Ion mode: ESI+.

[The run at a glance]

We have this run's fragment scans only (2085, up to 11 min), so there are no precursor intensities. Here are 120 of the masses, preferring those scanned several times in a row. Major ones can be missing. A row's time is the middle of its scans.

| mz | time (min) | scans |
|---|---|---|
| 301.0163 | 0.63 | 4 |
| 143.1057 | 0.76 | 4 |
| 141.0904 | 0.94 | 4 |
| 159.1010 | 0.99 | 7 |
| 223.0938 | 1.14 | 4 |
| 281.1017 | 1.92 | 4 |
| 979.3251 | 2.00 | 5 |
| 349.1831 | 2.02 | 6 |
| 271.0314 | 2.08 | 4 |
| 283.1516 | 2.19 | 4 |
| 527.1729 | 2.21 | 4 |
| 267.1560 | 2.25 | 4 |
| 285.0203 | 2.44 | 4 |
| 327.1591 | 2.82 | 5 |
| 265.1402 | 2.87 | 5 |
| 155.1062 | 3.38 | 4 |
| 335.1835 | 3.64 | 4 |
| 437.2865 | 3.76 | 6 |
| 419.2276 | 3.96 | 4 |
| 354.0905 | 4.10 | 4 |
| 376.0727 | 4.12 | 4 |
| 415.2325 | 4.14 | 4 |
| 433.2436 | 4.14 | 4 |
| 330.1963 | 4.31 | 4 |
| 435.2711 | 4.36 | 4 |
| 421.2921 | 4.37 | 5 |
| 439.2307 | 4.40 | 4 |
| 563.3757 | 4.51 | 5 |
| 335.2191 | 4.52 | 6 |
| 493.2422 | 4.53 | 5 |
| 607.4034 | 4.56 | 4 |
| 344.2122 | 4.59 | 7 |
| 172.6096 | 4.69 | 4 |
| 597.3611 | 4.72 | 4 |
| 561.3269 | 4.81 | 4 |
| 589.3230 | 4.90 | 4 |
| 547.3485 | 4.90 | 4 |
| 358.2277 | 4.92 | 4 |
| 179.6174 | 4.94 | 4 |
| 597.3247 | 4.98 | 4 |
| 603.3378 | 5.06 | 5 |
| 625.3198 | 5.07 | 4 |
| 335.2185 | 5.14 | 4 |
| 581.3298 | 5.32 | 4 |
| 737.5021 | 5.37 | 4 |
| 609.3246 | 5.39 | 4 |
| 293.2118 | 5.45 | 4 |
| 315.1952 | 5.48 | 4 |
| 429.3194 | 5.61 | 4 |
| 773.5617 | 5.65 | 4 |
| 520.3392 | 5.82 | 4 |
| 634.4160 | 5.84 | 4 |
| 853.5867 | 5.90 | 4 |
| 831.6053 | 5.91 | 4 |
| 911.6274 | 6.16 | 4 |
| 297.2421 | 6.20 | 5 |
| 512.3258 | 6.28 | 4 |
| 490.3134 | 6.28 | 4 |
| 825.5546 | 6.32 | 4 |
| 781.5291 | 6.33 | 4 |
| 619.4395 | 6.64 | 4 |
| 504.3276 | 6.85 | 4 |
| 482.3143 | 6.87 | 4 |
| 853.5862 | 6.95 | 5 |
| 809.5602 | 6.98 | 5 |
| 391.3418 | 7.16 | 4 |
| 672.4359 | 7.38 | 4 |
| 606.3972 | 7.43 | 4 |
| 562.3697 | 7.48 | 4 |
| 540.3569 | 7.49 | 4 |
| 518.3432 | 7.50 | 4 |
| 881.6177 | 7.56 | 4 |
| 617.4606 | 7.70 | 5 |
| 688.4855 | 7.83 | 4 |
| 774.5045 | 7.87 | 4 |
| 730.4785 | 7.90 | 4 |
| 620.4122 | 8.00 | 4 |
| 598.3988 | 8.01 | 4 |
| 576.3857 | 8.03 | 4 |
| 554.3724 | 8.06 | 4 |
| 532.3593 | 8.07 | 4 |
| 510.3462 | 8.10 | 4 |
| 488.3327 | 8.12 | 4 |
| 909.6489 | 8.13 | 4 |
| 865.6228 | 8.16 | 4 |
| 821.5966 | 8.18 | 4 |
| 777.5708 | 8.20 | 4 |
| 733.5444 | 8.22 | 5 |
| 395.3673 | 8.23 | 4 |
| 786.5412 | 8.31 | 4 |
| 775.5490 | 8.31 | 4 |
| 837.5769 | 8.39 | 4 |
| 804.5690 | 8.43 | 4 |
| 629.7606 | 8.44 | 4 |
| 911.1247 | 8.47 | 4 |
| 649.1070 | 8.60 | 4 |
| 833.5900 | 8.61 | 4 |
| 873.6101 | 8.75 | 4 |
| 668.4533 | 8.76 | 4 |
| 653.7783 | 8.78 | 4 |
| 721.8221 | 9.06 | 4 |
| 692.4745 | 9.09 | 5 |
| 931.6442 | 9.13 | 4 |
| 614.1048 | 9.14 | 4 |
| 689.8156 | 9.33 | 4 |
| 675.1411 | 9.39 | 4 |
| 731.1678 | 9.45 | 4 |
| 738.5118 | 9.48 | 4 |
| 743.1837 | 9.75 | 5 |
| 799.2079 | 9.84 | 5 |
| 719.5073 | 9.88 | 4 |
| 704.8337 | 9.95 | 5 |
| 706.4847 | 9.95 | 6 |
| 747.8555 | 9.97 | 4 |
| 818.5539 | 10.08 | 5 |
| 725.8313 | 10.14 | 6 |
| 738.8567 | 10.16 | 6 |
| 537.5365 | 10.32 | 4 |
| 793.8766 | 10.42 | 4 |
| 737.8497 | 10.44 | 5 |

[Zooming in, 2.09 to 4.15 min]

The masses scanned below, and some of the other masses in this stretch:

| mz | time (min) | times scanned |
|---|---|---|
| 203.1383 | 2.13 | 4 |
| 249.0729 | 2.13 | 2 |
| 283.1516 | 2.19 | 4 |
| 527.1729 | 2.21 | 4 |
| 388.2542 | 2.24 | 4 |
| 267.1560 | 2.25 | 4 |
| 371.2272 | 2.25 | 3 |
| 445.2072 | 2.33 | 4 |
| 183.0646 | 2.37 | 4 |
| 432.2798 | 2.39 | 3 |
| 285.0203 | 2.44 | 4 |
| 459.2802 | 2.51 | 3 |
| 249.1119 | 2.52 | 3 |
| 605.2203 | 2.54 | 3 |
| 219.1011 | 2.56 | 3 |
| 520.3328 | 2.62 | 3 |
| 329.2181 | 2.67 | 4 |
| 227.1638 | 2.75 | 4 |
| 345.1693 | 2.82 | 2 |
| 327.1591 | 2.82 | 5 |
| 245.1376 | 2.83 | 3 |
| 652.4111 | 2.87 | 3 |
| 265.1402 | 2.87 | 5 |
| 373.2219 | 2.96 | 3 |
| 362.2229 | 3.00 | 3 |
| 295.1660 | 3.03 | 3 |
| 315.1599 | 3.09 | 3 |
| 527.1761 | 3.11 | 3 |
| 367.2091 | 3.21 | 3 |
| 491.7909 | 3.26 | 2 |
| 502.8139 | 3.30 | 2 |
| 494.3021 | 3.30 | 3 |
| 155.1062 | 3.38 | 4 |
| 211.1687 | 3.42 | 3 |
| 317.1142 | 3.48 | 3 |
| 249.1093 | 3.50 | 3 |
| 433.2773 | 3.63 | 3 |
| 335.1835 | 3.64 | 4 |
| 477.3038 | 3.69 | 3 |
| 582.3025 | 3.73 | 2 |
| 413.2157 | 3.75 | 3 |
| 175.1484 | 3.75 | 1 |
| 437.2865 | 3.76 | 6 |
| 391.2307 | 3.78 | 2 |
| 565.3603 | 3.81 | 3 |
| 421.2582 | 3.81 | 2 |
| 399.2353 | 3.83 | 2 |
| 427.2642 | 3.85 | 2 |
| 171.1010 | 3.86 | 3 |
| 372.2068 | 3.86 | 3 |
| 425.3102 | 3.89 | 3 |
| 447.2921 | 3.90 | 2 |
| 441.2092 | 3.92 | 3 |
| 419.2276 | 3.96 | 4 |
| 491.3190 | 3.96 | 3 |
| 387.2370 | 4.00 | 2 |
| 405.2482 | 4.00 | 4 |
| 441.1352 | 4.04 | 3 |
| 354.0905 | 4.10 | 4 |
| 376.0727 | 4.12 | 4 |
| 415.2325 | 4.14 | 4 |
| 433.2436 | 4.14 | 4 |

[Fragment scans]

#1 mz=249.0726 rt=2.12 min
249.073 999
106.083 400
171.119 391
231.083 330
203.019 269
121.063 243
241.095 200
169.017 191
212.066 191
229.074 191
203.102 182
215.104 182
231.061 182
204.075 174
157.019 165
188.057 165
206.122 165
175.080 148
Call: Losses from the precursor: H2O to 231.061. Composition C11H14NaO5+; not identified further. Another ion of the same compound would help confirm this. Much of the strong signal is not assigned to this ion.

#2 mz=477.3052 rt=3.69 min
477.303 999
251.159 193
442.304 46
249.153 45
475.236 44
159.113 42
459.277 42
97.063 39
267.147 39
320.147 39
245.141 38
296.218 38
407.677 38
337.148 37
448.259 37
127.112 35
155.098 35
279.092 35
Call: Small ions: 159.113 C7H15N2O2+, 127.112 C8H15O+. Formula: undetermined. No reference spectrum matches.

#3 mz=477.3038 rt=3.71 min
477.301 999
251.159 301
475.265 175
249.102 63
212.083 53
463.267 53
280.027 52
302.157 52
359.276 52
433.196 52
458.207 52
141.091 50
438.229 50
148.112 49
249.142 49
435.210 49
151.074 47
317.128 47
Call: Small ions: 148.112 C10H14N+, 141.091 C8H13O2+. Formula: undetermined. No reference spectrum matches.

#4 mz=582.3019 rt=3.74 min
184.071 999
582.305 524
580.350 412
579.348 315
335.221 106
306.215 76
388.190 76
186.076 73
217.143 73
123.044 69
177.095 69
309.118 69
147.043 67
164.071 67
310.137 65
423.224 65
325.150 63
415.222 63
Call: Small ions: 123.044 C7H7O2+. Formula: undetermined. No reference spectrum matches.

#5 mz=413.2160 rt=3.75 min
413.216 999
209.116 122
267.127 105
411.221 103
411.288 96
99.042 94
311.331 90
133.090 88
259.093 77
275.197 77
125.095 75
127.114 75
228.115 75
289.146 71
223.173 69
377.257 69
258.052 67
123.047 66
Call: Best ion formula, uncertain: C21H33O8+. This scan alone may not settle the call.

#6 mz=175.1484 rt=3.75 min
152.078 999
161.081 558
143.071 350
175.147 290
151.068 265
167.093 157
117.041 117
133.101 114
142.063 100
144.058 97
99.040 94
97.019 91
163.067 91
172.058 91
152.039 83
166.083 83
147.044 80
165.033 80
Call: Losses from the precursor: C3H6 to 133.101. Composition C13H19+; not identified further. This scan alone may not settle the call. Much of the strong signal is not assigned to this ion.

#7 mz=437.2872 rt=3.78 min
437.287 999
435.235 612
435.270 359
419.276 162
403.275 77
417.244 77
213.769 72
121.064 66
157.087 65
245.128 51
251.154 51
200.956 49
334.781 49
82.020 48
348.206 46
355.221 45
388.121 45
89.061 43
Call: Losses from the precursor: H2O to 419.276. Small ions: 121.064 C8H9O+. Formula: undetermined. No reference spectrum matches.

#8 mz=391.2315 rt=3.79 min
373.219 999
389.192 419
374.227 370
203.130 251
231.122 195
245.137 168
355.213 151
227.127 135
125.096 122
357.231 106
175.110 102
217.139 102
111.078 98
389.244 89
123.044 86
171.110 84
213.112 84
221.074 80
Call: Best ion formula, uncertain: C19H35O8+. This scan alone may not settle the call.

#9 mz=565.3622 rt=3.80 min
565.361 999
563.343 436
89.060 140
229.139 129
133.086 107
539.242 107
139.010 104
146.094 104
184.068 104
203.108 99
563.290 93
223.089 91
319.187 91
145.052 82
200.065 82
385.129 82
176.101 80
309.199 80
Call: Small ions: 133.086 C6H13O3+, 89.060 C4H9O2+. Formula: undetermined. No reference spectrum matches.

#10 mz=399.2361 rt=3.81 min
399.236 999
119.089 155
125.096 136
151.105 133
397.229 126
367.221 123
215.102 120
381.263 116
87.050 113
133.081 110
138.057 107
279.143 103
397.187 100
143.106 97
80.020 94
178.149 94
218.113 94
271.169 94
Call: Best ion formula, uncertain: C21H35O7+. This scan alone may not settle the call.

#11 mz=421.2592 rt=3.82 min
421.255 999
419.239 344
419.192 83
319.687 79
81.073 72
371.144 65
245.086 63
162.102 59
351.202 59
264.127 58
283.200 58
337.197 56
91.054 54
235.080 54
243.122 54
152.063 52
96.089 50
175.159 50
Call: Small ions: 162.102 C9H12N3+, 91.054 C7H7+. Formula: undetermined. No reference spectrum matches.

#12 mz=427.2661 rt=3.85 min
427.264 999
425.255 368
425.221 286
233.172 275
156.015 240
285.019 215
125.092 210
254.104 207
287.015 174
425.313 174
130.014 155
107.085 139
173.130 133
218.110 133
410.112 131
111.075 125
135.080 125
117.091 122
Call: Small ions: 135.080 C9H11O+, 107.085 C8H11+. Formula: undetermined. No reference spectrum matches.

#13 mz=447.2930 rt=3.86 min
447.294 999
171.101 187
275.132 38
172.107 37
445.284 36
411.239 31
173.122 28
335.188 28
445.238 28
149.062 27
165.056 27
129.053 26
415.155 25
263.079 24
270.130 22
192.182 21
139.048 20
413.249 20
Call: Best ion formula, uncertain: C21H44NaO8+. Another ion of the same compound would help confirm this.

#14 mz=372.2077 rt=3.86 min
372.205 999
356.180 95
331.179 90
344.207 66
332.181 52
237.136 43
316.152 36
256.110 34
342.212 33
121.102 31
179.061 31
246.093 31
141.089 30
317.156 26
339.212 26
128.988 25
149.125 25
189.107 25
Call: Small ions: 121.102 C9H13+. Formula: undetermined. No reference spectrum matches.

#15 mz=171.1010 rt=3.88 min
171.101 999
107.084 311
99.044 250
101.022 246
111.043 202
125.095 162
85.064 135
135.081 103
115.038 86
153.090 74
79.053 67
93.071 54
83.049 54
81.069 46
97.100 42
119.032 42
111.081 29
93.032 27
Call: Losses from the precursor: H2O to 153.090, CH2O2 to 125.095, C4H8 to 115.038, CH2O2 + H2O to 107.084. C9H15O3+; most likely C9H14O3 as [M+H]+. No structure assigned. This scan alone may not settle the call. Estimated probability 0.78.

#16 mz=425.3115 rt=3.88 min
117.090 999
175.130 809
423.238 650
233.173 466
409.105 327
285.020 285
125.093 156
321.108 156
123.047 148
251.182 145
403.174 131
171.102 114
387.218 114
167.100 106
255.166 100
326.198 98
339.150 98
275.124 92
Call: Fragment formulas: 233.173 C12H25O4+, 171.102 C9H15O3+. Best ion formula, uncertain: C21H45O8+. Much of the strong signal is not assigned to this ion.

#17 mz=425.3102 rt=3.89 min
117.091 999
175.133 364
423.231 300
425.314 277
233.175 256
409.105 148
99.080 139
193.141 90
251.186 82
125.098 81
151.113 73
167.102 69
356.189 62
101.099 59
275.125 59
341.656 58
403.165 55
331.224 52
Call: Likely PPG (7), CC(O)COC(C)COC(C)COC(C)COC(C)COC(C)COC(C)CO (C21H44O8, [M+H]+). Estimated probability 0.83.
Ranked candidates for C21H44O8 [M+H]+: 0.83 PPG (7), CC(O)COC(C)COC(C)COC(C)COC(C)COC(C)COC(C)CO | 0.17 something else

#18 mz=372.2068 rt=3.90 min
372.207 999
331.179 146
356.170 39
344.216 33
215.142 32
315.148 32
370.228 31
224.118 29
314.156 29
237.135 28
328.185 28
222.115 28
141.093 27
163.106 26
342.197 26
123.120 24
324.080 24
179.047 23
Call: Formula candidates: C24H26N3O+ 0.25. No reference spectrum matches.

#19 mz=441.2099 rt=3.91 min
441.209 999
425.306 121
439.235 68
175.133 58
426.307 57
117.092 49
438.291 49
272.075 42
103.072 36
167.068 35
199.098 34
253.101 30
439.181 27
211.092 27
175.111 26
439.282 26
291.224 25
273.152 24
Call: Best ion formula, uncertain: C20H34NaO9+. Another ion of the same compound would help confirm this.

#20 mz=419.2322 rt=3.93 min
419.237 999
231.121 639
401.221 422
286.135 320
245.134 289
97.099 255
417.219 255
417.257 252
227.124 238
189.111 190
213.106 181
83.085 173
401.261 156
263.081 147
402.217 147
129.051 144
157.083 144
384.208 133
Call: Losses from the precursor: H2O to 401.221. Small ions: 83.085 C6H11+. Formula: undetermined. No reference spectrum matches.

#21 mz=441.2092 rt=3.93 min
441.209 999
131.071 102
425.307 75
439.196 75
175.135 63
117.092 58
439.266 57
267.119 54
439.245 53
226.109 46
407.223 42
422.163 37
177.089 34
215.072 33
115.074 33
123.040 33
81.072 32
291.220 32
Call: Best ion formula, uncertain: C21H30N4NaO5+. Another ion of the same compound would help confirm this.

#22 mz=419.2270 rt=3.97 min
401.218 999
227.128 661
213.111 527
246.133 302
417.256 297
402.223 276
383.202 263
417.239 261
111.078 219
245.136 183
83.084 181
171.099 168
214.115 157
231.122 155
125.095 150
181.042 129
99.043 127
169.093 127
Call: Best ion formula, uncertain: C21H31N4O5+. This scan alone may not settle the call. Estimated probability 0.78.

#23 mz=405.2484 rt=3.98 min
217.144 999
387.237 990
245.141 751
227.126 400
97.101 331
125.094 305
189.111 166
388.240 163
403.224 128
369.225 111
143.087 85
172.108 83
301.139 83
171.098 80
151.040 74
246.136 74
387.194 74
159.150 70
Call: Losses from the precursor: H2O to 387.237. Best ion formula, uncertain: C20H37O8+. This scan alone may not settle the call. Estimated probability 0.79.

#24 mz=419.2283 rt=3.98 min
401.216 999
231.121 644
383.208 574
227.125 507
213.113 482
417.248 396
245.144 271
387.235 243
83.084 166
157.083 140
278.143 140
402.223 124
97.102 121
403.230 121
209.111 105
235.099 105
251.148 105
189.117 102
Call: Losses from the precursor: H2O to 401.216, 2 H2O to 383.208. Best ion formula, uncertain: C21H31N4O5+. This scan alone may not settle the call. Estimated probability 0.81.

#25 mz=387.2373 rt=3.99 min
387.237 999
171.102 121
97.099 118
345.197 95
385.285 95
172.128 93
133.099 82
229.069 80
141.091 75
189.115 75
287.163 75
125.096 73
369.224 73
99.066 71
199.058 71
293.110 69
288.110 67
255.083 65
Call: Composition C20H35O7+; not identified further. This scan alone may not settle the call.

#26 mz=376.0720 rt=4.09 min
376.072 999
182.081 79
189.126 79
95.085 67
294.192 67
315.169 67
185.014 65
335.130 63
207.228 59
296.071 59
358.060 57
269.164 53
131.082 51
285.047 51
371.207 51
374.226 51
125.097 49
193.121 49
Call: Losses from the precursor: H2O to 358.060. Composition C18H15N3NaO3S+; not identified further. Another ion of the same compound would help confirm this.

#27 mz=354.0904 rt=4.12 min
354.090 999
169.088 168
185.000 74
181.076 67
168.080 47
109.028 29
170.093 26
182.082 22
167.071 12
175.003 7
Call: Tentatively 3-[(4-anilinophenyl)diazenyl]benzene-1-sulfonic acid, O=S(=O)(O)c1cccc(N=Nc2ccc(Nc3ccccc3)cc2)c1 or a related isomer (C18H15N3O3S, [M+H]+). Estimated probability 0.51.
Ranked candidates for C18H15N3O3S [M+H]+: 0.34 3-[(4-anilinophenyl)diazenyl]benzene-1-sulfonic acid, O=S(=O)(O)c1cccc(N=Nc2ccc(Nc3ccccc3)cc2)c1 | 0.34 4-[(4-anilinophenyl)diazenyl]benzenesulfonic acid, O=S(=O)(O)c1ccc(N=Nc2ccc(Nc3ccccc3)cc2)cc1 | 0.32 something else

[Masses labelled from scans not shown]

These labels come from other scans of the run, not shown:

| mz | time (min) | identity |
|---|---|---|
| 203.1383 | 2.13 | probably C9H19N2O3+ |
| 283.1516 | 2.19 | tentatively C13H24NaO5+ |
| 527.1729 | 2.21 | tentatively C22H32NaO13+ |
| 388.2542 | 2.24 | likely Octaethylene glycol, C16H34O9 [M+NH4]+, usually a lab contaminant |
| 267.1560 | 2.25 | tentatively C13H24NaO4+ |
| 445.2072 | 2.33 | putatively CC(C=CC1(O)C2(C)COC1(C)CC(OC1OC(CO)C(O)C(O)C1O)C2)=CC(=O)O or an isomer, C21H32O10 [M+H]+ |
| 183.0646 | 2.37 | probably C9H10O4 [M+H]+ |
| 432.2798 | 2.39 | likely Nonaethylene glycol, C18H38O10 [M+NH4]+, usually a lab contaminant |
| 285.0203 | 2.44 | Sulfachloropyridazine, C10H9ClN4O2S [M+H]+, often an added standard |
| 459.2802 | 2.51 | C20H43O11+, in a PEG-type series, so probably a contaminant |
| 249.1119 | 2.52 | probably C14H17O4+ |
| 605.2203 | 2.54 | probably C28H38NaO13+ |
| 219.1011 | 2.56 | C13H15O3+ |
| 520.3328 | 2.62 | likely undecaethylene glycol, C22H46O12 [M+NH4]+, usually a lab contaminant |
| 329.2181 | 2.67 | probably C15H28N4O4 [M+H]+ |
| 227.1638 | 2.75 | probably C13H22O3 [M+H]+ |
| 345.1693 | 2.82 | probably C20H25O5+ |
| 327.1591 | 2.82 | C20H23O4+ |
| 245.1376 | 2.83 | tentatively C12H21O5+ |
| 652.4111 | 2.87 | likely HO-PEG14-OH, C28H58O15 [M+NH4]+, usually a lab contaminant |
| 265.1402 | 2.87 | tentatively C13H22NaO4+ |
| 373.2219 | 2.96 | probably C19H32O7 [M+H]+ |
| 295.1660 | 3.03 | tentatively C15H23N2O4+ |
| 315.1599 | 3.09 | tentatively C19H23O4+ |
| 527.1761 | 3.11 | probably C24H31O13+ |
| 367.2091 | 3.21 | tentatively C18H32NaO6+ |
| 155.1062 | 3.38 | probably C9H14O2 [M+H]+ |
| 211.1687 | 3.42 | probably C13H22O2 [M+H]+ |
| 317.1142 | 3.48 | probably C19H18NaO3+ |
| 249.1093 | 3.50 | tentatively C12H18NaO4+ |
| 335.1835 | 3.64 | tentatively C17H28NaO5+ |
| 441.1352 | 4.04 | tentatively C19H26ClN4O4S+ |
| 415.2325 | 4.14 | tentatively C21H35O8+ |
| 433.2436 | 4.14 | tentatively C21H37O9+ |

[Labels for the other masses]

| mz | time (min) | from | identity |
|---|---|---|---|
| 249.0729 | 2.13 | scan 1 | probably C11H14NaO5+ (the spectrum may be mixed) |
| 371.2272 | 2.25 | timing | probably [M+H]+ of the molecule that gives 388.2542 (likely Octaethylene glycol), usually a lab contaminant |
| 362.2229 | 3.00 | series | likely an ethoxylated polymer, in a series with steps of C2H4O |
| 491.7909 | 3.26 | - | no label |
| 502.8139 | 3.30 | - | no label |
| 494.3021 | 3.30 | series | likely an ethoxylated polymer, in a series with steps of C2H4O |
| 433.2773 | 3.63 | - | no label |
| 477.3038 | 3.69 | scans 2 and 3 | no label |
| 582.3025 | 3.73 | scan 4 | no label |
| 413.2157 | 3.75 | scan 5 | tentatively C21H33O8+ |
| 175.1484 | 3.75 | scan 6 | probably C13H19+ (the spectrum may be mixed) |
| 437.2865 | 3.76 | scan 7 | no label |
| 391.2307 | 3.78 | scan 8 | tentatively C19H35O8+ |
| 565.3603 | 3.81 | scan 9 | no label |
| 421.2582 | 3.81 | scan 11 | no label |
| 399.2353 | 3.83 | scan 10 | tentatively C21H35O7+ |
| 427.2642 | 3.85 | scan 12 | no label |
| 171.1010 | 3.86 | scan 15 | probably C9H14O3 [M+H]+ |
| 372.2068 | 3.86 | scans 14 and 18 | no label |
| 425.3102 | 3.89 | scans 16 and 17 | likely PPG (7), C21H44O8 [M+H]+, usually a lab contaminant |
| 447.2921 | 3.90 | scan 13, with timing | probably [M+Na]+ of the molecule that gives 425.3102 (likely PPG (7)), usually a lab contaminant |
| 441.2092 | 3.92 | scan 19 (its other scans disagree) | tentatively C20H34NaO9+ |
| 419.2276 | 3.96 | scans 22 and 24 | tentatively C21H31N4O5+ |
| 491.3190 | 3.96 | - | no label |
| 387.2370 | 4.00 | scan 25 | probably C20H35O7+ |
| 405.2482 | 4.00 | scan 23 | tentatively C20H37O8+ |
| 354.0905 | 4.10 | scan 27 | tentatively 3-[(4-anilinophenyl)diazenyl]benzene-1-sulfonic acid or an isomer, C18H15N3O3S [M+H]+, usually a lab contaminant |
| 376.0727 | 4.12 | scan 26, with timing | probably [M+Na]+ of the molecule that gives 354.0905 (C18H15N3O3S), usually a lab contaminant |

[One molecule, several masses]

- At 2.24 min, 2 masses probably come from one molecule, likely Octaethylene glycol (C16H34O9), usually a lab contaminant: 388.2542 [M+NH4]+ and 371.2272 [M+H]+.
- At 3.89 min, 2 masses probably come from one molecule, likely PPG (7) (C21H44O8), usually a lab contaminant: 425.3102 [M+H]+ and 447.2921 [M+Na]+.
- At 4.10 min, 2 masses probably come from one molecule, tentatively 3-[(4-anilinophenyl)diazenyl]benzene-1-sulfonic acid or an isomer (C18H15N3O3S), usually a lab contaminant: 354.0905 [M+H]+ and 376.0727 [M+Na]+.